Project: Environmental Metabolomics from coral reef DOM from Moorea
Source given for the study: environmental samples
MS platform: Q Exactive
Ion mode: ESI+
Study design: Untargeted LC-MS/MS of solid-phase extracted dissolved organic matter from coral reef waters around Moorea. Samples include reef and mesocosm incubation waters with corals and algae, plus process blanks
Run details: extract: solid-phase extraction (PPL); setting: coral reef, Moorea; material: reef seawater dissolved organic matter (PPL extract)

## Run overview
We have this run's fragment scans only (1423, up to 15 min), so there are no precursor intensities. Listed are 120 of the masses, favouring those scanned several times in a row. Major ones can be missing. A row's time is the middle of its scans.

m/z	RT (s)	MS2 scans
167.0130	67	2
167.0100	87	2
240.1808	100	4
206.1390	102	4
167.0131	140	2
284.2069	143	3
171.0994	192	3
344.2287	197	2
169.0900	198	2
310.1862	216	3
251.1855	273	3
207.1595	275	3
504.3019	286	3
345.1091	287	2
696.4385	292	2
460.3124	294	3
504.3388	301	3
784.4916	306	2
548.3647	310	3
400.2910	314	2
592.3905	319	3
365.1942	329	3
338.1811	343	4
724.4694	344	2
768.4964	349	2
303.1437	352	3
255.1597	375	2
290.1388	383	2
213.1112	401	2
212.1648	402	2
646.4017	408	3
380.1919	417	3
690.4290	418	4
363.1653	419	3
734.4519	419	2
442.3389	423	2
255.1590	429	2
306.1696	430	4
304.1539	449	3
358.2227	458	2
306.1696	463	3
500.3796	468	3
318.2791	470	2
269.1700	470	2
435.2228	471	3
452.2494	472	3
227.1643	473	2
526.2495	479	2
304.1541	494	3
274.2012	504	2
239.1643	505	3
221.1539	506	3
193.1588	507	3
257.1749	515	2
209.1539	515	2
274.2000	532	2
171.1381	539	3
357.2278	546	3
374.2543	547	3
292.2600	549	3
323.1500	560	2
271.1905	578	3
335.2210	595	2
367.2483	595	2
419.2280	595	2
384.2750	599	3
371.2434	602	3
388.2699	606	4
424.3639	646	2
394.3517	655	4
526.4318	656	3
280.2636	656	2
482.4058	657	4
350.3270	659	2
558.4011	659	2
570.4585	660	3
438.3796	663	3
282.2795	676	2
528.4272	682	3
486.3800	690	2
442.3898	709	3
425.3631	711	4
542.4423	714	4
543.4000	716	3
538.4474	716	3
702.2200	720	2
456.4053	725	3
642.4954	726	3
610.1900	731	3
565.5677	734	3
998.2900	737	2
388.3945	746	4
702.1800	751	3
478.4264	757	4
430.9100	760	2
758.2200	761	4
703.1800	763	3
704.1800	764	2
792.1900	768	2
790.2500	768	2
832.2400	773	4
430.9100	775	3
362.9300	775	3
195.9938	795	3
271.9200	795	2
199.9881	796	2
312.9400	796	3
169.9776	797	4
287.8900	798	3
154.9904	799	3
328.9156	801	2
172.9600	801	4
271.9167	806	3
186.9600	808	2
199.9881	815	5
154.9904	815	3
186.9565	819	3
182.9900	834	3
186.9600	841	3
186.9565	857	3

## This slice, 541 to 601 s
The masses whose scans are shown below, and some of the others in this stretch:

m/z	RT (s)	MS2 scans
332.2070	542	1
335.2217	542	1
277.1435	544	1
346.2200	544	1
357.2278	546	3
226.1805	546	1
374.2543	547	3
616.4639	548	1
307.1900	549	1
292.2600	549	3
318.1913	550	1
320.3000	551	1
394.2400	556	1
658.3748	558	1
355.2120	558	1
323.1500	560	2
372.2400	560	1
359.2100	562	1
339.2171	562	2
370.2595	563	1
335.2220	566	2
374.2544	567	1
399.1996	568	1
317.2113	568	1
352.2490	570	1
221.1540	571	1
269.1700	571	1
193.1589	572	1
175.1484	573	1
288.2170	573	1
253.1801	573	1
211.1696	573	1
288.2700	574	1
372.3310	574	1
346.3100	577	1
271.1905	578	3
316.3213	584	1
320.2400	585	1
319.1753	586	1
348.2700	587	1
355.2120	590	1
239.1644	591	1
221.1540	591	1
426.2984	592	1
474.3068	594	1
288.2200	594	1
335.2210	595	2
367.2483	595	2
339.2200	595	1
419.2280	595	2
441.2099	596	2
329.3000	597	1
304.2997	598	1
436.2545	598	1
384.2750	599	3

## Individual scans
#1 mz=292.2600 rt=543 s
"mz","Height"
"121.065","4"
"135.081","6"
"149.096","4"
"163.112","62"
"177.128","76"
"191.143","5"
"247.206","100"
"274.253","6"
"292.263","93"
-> No confident match or formula.

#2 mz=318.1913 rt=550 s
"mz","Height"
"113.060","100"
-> Best ion formula, uncertain: C15H28NO6+.
Peak assignments:
  113.060: C6H9O2+

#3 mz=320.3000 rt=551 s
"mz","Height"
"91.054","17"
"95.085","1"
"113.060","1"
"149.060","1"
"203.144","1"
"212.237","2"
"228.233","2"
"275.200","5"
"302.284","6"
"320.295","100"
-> By mass alone: 113.060 C6H9O2+, 95.085 C7H11+, 91.054 C7H7+. Often a marker: 91.054 (benzyl or tropylium); isomers are possible.

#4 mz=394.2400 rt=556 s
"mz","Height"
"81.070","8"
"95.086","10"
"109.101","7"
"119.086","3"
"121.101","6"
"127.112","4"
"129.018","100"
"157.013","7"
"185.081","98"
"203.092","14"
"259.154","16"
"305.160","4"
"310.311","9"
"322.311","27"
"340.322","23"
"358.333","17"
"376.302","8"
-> By mass alone: 121.101 C9H13+, 109.101 C8H13+, 95.086 C7H11+, 81.070 C6H9+.

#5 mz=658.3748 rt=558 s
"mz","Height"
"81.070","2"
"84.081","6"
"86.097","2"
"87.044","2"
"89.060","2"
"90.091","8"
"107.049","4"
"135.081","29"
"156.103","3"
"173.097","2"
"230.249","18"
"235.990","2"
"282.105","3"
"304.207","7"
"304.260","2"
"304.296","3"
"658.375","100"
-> Formula candidates: C40H52NO7+, score 0.56. Top candidate: [M+H]+ of C40H51NO7. Under C40H52NO7+: fragment formulas: 304.207 C22H26N+, 230.249 C14H32NO+, 173.097 C12H13O+, 156.103 C8H14NO2+, 135.081 C9H11O+, 107.049 C7H7O+, 90.091 C4H12NO+, 87.044 C4H7O2+, 86.097 C5H12N+, 84.081 C5H10N+, 81.070 C6H9+.

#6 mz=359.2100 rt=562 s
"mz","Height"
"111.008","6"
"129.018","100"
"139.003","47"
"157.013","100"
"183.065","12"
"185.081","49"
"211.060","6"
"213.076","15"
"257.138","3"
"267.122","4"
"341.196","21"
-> By mass alone: 157.013 C6H5O5+, 111.008 C5H3O3+.

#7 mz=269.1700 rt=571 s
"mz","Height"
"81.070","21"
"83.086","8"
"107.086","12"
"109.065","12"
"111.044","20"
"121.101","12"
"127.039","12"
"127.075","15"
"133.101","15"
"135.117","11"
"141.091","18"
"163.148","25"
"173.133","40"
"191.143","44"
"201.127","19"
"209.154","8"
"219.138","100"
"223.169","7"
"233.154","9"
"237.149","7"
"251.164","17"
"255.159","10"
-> By mass alone: 163.148 C12H19+, 135.117 C10H15+, 133.101 C10H13+, 121.101 C9H13+, 109.065 C7H9O+, 107.086 C8H11+, 83.086 C6H11+, 81.070 C6H9+.

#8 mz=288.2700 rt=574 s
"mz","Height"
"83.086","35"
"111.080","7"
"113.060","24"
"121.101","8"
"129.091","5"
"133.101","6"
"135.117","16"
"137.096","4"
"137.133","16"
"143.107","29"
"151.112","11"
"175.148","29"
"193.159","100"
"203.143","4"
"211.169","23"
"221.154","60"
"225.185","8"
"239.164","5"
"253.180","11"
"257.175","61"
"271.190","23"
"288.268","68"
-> By mass alone: 137.133 C10H17+, 135.117 C10H15+, 133.101 C10H13+, 121.101 C9H13+, 83.086 C6H11+.

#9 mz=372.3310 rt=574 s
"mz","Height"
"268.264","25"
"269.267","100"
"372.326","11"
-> Best ion formula, uncertain: C21H43N2O3+. The selected precursor is its M+1 isotope peak.

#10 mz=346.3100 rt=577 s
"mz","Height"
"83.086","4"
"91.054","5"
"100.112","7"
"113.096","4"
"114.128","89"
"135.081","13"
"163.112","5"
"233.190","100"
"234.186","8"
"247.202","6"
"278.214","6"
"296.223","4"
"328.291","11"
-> By mass alone: 135.081 C9H11O+, 114.128 C7H16N+, 100.112 C6H14N+, 91.054 C7H7+. Formula candidates: C23H40NO+, score 0.41.

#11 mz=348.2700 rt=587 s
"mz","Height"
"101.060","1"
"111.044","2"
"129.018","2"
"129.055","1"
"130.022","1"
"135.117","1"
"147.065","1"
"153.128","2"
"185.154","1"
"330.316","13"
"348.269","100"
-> By mass alone: 135.117 C10H15+, 129.055 C6H9O3+, 111.044 C6H7O2+, 101.060 C5H9O2+.

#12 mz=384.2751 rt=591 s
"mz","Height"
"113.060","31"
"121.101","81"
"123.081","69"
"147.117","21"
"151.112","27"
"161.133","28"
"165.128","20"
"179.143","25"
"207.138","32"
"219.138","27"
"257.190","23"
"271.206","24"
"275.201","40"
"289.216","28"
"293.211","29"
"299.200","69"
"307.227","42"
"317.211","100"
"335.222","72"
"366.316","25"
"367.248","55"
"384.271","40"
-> Ion formula C21H38NO5+; adduct and structure open.
Peak assignments:
  113.060: C6H9O2+
  121.101: C9H13+
  123.081: C8H11O+
  147.117: C11H15+
  151.112: C10H15O+
  161.133: C12H17+
  165.128: C11H17O+
  179.143: C12H19O+
  207.138: C13H19O2+
  257.190: C18H25O+
  271.206: C19H27O+
  275.201: C18H27O2+
  289.216: C19H29O2+
  293.211: C18H29O3+ (C3H9NO2 lost)
  299.200: C20H27O2+
  307.227: C19H31O3+ (C2H7NO2 lost)
  317.211: C20H29O3+
  335.222: C20H31O4+
  367.248: C21H35O5+ (NH3 lost)
  384.271: precursor

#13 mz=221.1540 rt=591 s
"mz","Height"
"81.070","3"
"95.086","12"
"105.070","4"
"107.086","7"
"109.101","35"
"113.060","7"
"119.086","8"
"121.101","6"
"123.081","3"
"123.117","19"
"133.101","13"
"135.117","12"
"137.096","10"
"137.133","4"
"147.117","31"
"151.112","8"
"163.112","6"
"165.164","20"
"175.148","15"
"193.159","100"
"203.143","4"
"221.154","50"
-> Ion formula C14H21O2+; adduct and structure open.
Peak assignments:
  95.086: C7H11+
  105.070: C8H9+
  107.086: C8H11+
  109.101: C8H13+
  113.060: C6H9O2+
  119.086: C9H11+
  121.101: C9H13+
  123.117: C9H15+ (C5H6O2 lost)
  133.101: C10H13+ (C4H8O2 lost)
  135.117: C10H15+ (C4H6O2 lost)
  137.096: C9H13O+ (C5H8O lost)
  137.133: C10H17+ (C4H4O2 lost)
  147.117: C11H15+ (C3H6O2 lost)
  151.112: C10H15O+ (C4H6O lost)
  163.112: C11H15O+ (C3H6O lost)
  165.164: C12H21+ (C2O2 lost)
  175.148: C13H19+ (CH2O2 lost)
  193.159: C13H21O+ (CO lost)
  203.143: C14H19O+ (H2O lost)
  221.154: precursor

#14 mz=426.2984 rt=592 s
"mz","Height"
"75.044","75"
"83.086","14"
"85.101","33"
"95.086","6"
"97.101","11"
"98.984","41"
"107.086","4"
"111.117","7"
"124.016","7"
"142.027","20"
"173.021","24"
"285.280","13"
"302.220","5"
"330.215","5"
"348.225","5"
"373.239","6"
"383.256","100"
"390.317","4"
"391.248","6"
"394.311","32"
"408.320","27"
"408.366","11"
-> Tentatively the lipid LPE O-15:0 (C20H44NO6P, [M+H]+).
Peak assignments:
  75.044: C3H7O2+
  83.086: C6H11+
  85.101: C6H13+
  95.086: C7H11+
  97.101: C7H13+
  98.984: H4O4P+
  107.086: C8H11+
  111.117: C8H15+
  124.016: C2H7NO3P+
  142.027: C2H9NO4P+
  173.021: C3H10O6P+
  285.280: C18H37O2+
  383.256: C18H40O6P+ (C2H5N lost)

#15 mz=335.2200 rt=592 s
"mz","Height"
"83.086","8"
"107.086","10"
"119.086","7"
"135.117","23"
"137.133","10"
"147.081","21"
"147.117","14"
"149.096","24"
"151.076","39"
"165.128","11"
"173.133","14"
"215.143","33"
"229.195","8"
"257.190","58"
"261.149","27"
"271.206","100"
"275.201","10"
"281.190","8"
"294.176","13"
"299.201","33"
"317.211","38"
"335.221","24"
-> Best ion formula, uncertain: C18H32NaO4+. This spectrum alone may not be enough to confirm it.
Peak assignments:
  83.086: C6H11+
  107.086: C8H11+
  119.086: C9H11+
  135.117: C10H15+
  137.133: C10H17+
  147.081: C10H11O+
  147.117: C11H15+
  149.096: C10H13O+
  151.076: C9H11O2+
  165.128: C11H17O+
  173.133: C13H17+
  215.143: C15H19O+
  229.195: C17H25+
  257.190: C18H25O+
  275.201: C18H27O2+
  335.221: precursor

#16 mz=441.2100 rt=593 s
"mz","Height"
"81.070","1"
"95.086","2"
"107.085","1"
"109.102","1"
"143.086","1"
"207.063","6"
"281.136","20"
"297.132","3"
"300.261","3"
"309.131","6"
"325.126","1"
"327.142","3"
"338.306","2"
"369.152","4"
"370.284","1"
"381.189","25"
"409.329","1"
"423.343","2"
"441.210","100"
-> Ion C20H34NaO9+, likely [M+Na]+ of C20H34O9; structure open.
Peak assignments:
  81.070: C6H9+
  95.086: C7H11+
  107.085: C8H11+
  207.063: C9H12NaO4+
  281.136: C13H22NaO5+
  297.132: C13H22NaO6+
  309.131: C14H22NaO6+
  327.142: C14H24NaO7+
  369.152: C16H26NaO8+ (C4H8O lost)
  381.189: C18H30NaO7+ (C2H4O2 lost)
  441.210: precursor

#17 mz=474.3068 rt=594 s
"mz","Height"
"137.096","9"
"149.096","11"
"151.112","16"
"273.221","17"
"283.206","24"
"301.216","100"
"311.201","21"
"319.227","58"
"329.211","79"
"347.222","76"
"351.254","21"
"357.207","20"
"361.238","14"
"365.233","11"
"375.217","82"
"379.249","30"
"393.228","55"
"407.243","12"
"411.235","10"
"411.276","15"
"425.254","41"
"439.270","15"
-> Ion C24H44NO8+, likely [M+NH4]+ of C24H40O8; structure open.
Peak assignments:
  137.096: C9H13O+
  149.096: C10H13O+
  151.112: C10H15O+
  311.201: C21H27O2+
  329.211: C21H29O3+
  347.222: C21H31O4+
  351.254: C21H35O4+
  357.207: C22H29O4+
  361.238: C22H33O4+
  365.233: C21H33O5+
  375.217: C22H31O5+
  379.249: C22H35O5+
  393.228: C22H33O6+
  407.243: C23H35O6+
  411.276: C23H39O6+ (CH5NO2 lost)
  425.254: C23H37O7+
  439.270: C24H39O7+ (H2O + NH3 lost)

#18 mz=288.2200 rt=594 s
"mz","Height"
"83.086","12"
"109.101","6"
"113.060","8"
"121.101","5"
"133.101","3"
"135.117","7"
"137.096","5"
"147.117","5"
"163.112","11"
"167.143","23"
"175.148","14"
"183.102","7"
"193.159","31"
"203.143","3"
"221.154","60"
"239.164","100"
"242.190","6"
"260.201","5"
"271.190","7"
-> By mass alone: 109.101 C8H13+, 83.086 C6H11+.

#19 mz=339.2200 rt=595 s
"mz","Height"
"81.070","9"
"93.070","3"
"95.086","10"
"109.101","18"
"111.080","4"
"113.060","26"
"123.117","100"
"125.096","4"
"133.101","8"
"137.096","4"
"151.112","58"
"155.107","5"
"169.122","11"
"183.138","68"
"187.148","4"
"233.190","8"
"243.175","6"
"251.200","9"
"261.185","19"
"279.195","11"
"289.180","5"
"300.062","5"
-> By mass alone: 151.112 C10H15O+, 133.101 C10H13+, 123.117 C9H15+, 113.060 C6H9O2+, 109.101 C8H13+, 95.086 C7H11+, 81.070 C6H9+.

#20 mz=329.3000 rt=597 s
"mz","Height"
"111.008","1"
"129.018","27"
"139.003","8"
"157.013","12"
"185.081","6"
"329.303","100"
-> By mass alone: 111.008 C5H3O3+.

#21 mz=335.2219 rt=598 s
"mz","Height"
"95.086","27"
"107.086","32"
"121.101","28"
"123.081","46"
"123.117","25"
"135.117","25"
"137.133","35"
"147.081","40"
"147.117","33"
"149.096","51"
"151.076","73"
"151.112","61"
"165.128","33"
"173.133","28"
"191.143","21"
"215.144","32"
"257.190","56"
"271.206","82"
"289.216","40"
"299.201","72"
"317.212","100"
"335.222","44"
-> Ion formula C20H31O4+; adduct and structure open.
Peak assignments:
  95.086: C7H11+
  107.086: C8H11+
  121.101: C9H13+
  123.081: C8H11O+
  123.117: C9H15+
  135.117: C10H15+
  137.133: C10H17+
  147.081: C10H11O+
  147.117: C11H15+
  149.096: C10H13O+
  151.076: C9H11O2+
  151.112: C10H15O+
  165.128: C11H17O+
  173.133: C13H17+
  191.143: C13H19O+
  215.144: C15H19O+
  257.190: C18H25O+ (C2H6O3 lost)
  271.206: C19H27O+ (CH2O2 + H2O lost)
  289.216: C19H29O2+ (CH2O2 lost)
  299.201: C20H27O2+ (2 H2O lost)
  317.212: C20H29O3+ (H2O lost)
  335.222: precursor

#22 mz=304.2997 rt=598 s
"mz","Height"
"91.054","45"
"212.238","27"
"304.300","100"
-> Benzododecinium, CCCCCCCCCCCC[N+](C)(C)Cc1ccccc1 or a close isomer (C21H38N, [M]+).
Peak assignments:
  91.054: C7H7+
  212.238: C14H30N+ (C7H8 lost)
  304.300: precursor

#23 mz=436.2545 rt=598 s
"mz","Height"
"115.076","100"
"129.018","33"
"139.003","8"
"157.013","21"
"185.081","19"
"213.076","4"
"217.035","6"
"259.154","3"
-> Elutes with scan 16, and the two masses fit one molecule, C20H34O9, as [M+Na]+ there and [M+NH4]+ here. [M+NH4]+ of C20H34O9; a weak lead is CCCCOC(=O)COC(=O)CC(O)(CC(=O)OCCCC)C(=O)OCCCC or something close to it. Likely class: Carboxylic acids and derivatives.
Peak assignments:
  115.076: C6H11O2+
  129.018: C5H5O4+
  157.013: C6H5O5+
  185.081: C9H13O4+
  217.035: C8H9O7+

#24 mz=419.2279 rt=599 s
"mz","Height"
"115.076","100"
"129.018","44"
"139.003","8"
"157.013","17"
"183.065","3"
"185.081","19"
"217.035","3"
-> Appears at about the same time as scan 23, and together they fit one molecule, C20H34O9, as [M+NH4]+ there and [M+H]+ here. [M+H]+ of C20H34O9; a weak lead is CCCCOC(=O)COC(=O)CC(O)(CC(=O)OCCCC)C(=O)OCCCC or something close to it. Likely class: Carboxylic acids and derivatives.
Peak assignments:
  115.076: C6H11O2+
  129.018: C5H5O4+
  157.013: C6H5O5+
  185.081: C9H13O4+

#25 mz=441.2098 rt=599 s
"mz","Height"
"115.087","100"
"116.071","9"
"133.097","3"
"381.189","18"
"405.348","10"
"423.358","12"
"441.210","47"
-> Appears at about the same time as scan 23, and the two masses fit one molecule, C20H34O9, as [M+NH4]+ there and [M+Na]+ here. So this ion is probably C20H34NaO9+.

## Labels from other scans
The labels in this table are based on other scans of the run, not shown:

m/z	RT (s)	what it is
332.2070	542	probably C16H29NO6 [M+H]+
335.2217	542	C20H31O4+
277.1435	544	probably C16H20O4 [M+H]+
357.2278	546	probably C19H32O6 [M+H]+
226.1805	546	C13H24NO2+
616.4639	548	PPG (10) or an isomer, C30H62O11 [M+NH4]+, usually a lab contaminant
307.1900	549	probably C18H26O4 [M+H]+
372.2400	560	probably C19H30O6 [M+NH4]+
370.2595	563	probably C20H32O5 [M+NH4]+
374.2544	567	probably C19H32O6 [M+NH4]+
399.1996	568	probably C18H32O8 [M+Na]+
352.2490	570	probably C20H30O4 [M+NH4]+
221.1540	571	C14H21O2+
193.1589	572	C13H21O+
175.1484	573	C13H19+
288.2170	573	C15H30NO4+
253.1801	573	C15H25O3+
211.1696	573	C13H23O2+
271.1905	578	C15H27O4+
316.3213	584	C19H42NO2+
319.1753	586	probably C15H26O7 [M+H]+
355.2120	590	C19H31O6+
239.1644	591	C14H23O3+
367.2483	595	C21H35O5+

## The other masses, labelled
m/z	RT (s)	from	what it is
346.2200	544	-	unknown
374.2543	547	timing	probably [M+NH4]+ of the molecule that gives 357.2278 (C19H32O6)
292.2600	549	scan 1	unknown
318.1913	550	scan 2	tentatively C15H28NO6+
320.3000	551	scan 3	unknown
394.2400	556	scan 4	unknown
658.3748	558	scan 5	unknown
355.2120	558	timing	probably [M+H]+ of the molecule that gives 372.2400 (C19H30O6)
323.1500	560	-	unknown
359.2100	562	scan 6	unknown
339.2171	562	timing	probably [M+H-H2O]+ of the molecule that gives 374.2544 (C19H32O6)
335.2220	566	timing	probably [M+H]+ of the molecule that gives 352.2490 (C20H30O4)
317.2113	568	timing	probably [M+H-H2O]+ of the molecule that gives 352.2490 (C20H30O4)
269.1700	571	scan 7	unknown
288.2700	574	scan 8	unknown
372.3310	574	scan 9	perhaps an isotope peak of C21H43N2O3+
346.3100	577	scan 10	unknown
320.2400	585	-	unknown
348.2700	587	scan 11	unknown
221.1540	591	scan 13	C14H21O2+
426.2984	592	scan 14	tentatively LPE O-15:0, C20H44NO6P [M+H]+
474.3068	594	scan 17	probably C24H40O8 [M+NH4]+
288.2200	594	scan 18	unknown
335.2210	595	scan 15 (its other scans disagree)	tentatively C18H32NaO4+
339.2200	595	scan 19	unknown
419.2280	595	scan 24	tentatively CCCCOC(=O)COC(=O)CC(O)(CC(=O)OCCCC)C(=O)OCCCC or an isomer, C20H34O9 [M+H]+, usually a lab contaminant
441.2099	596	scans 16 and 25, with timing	probably [M+Na]+ of the molecule that gives 419.2280 (C20H34O9), usually a lab contaminant
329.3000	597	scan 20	unknown
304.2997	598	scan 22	Benzododecinium or an isomer, C21H38N [M]+, usually a lab contaminant
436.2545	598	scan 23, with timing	probably [M+NH4]+ of the molecule that gives 419.2280 (C20H34O9), usually a lab contaminant
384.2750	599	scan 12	C21H38NO5+

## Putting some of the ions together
- At 546 s, 2 masses probably come from one molecule, C19H32O6: 357.2278 [M+H]+ and 374.2543 [M+NH4]+.
- At 560 s, 2 masses probably come from one molecule, C19H30O6: 372.2400 [M+NH4]+ and 355.2120 [M+H]+.
- At 567 s, 2 masses probably come from one molecule, C19H32O6: 374.2544 [M+NH4]+ and 339.2171 [M+H-H2O]+.
- At 570 s, 3 masses probably come from one molecule, C20H30O4: 352.2490 [M+NH4]+, 335.2220 [M+H]+ and 317.2113 [M+H-H2O]+.
- At 595 s, 3 masses probably come from one molecule, tentatively CCCCOC(=O)COC(=O)CC(O)(CC(=O)OCCCC)C(=O)OCCCC or an isomer (C20H34O9), usually a lab contaminant: 419.2280 [M+H]+, 441.2099 [M+Na]+ and 436.2545 [M+NH4]+.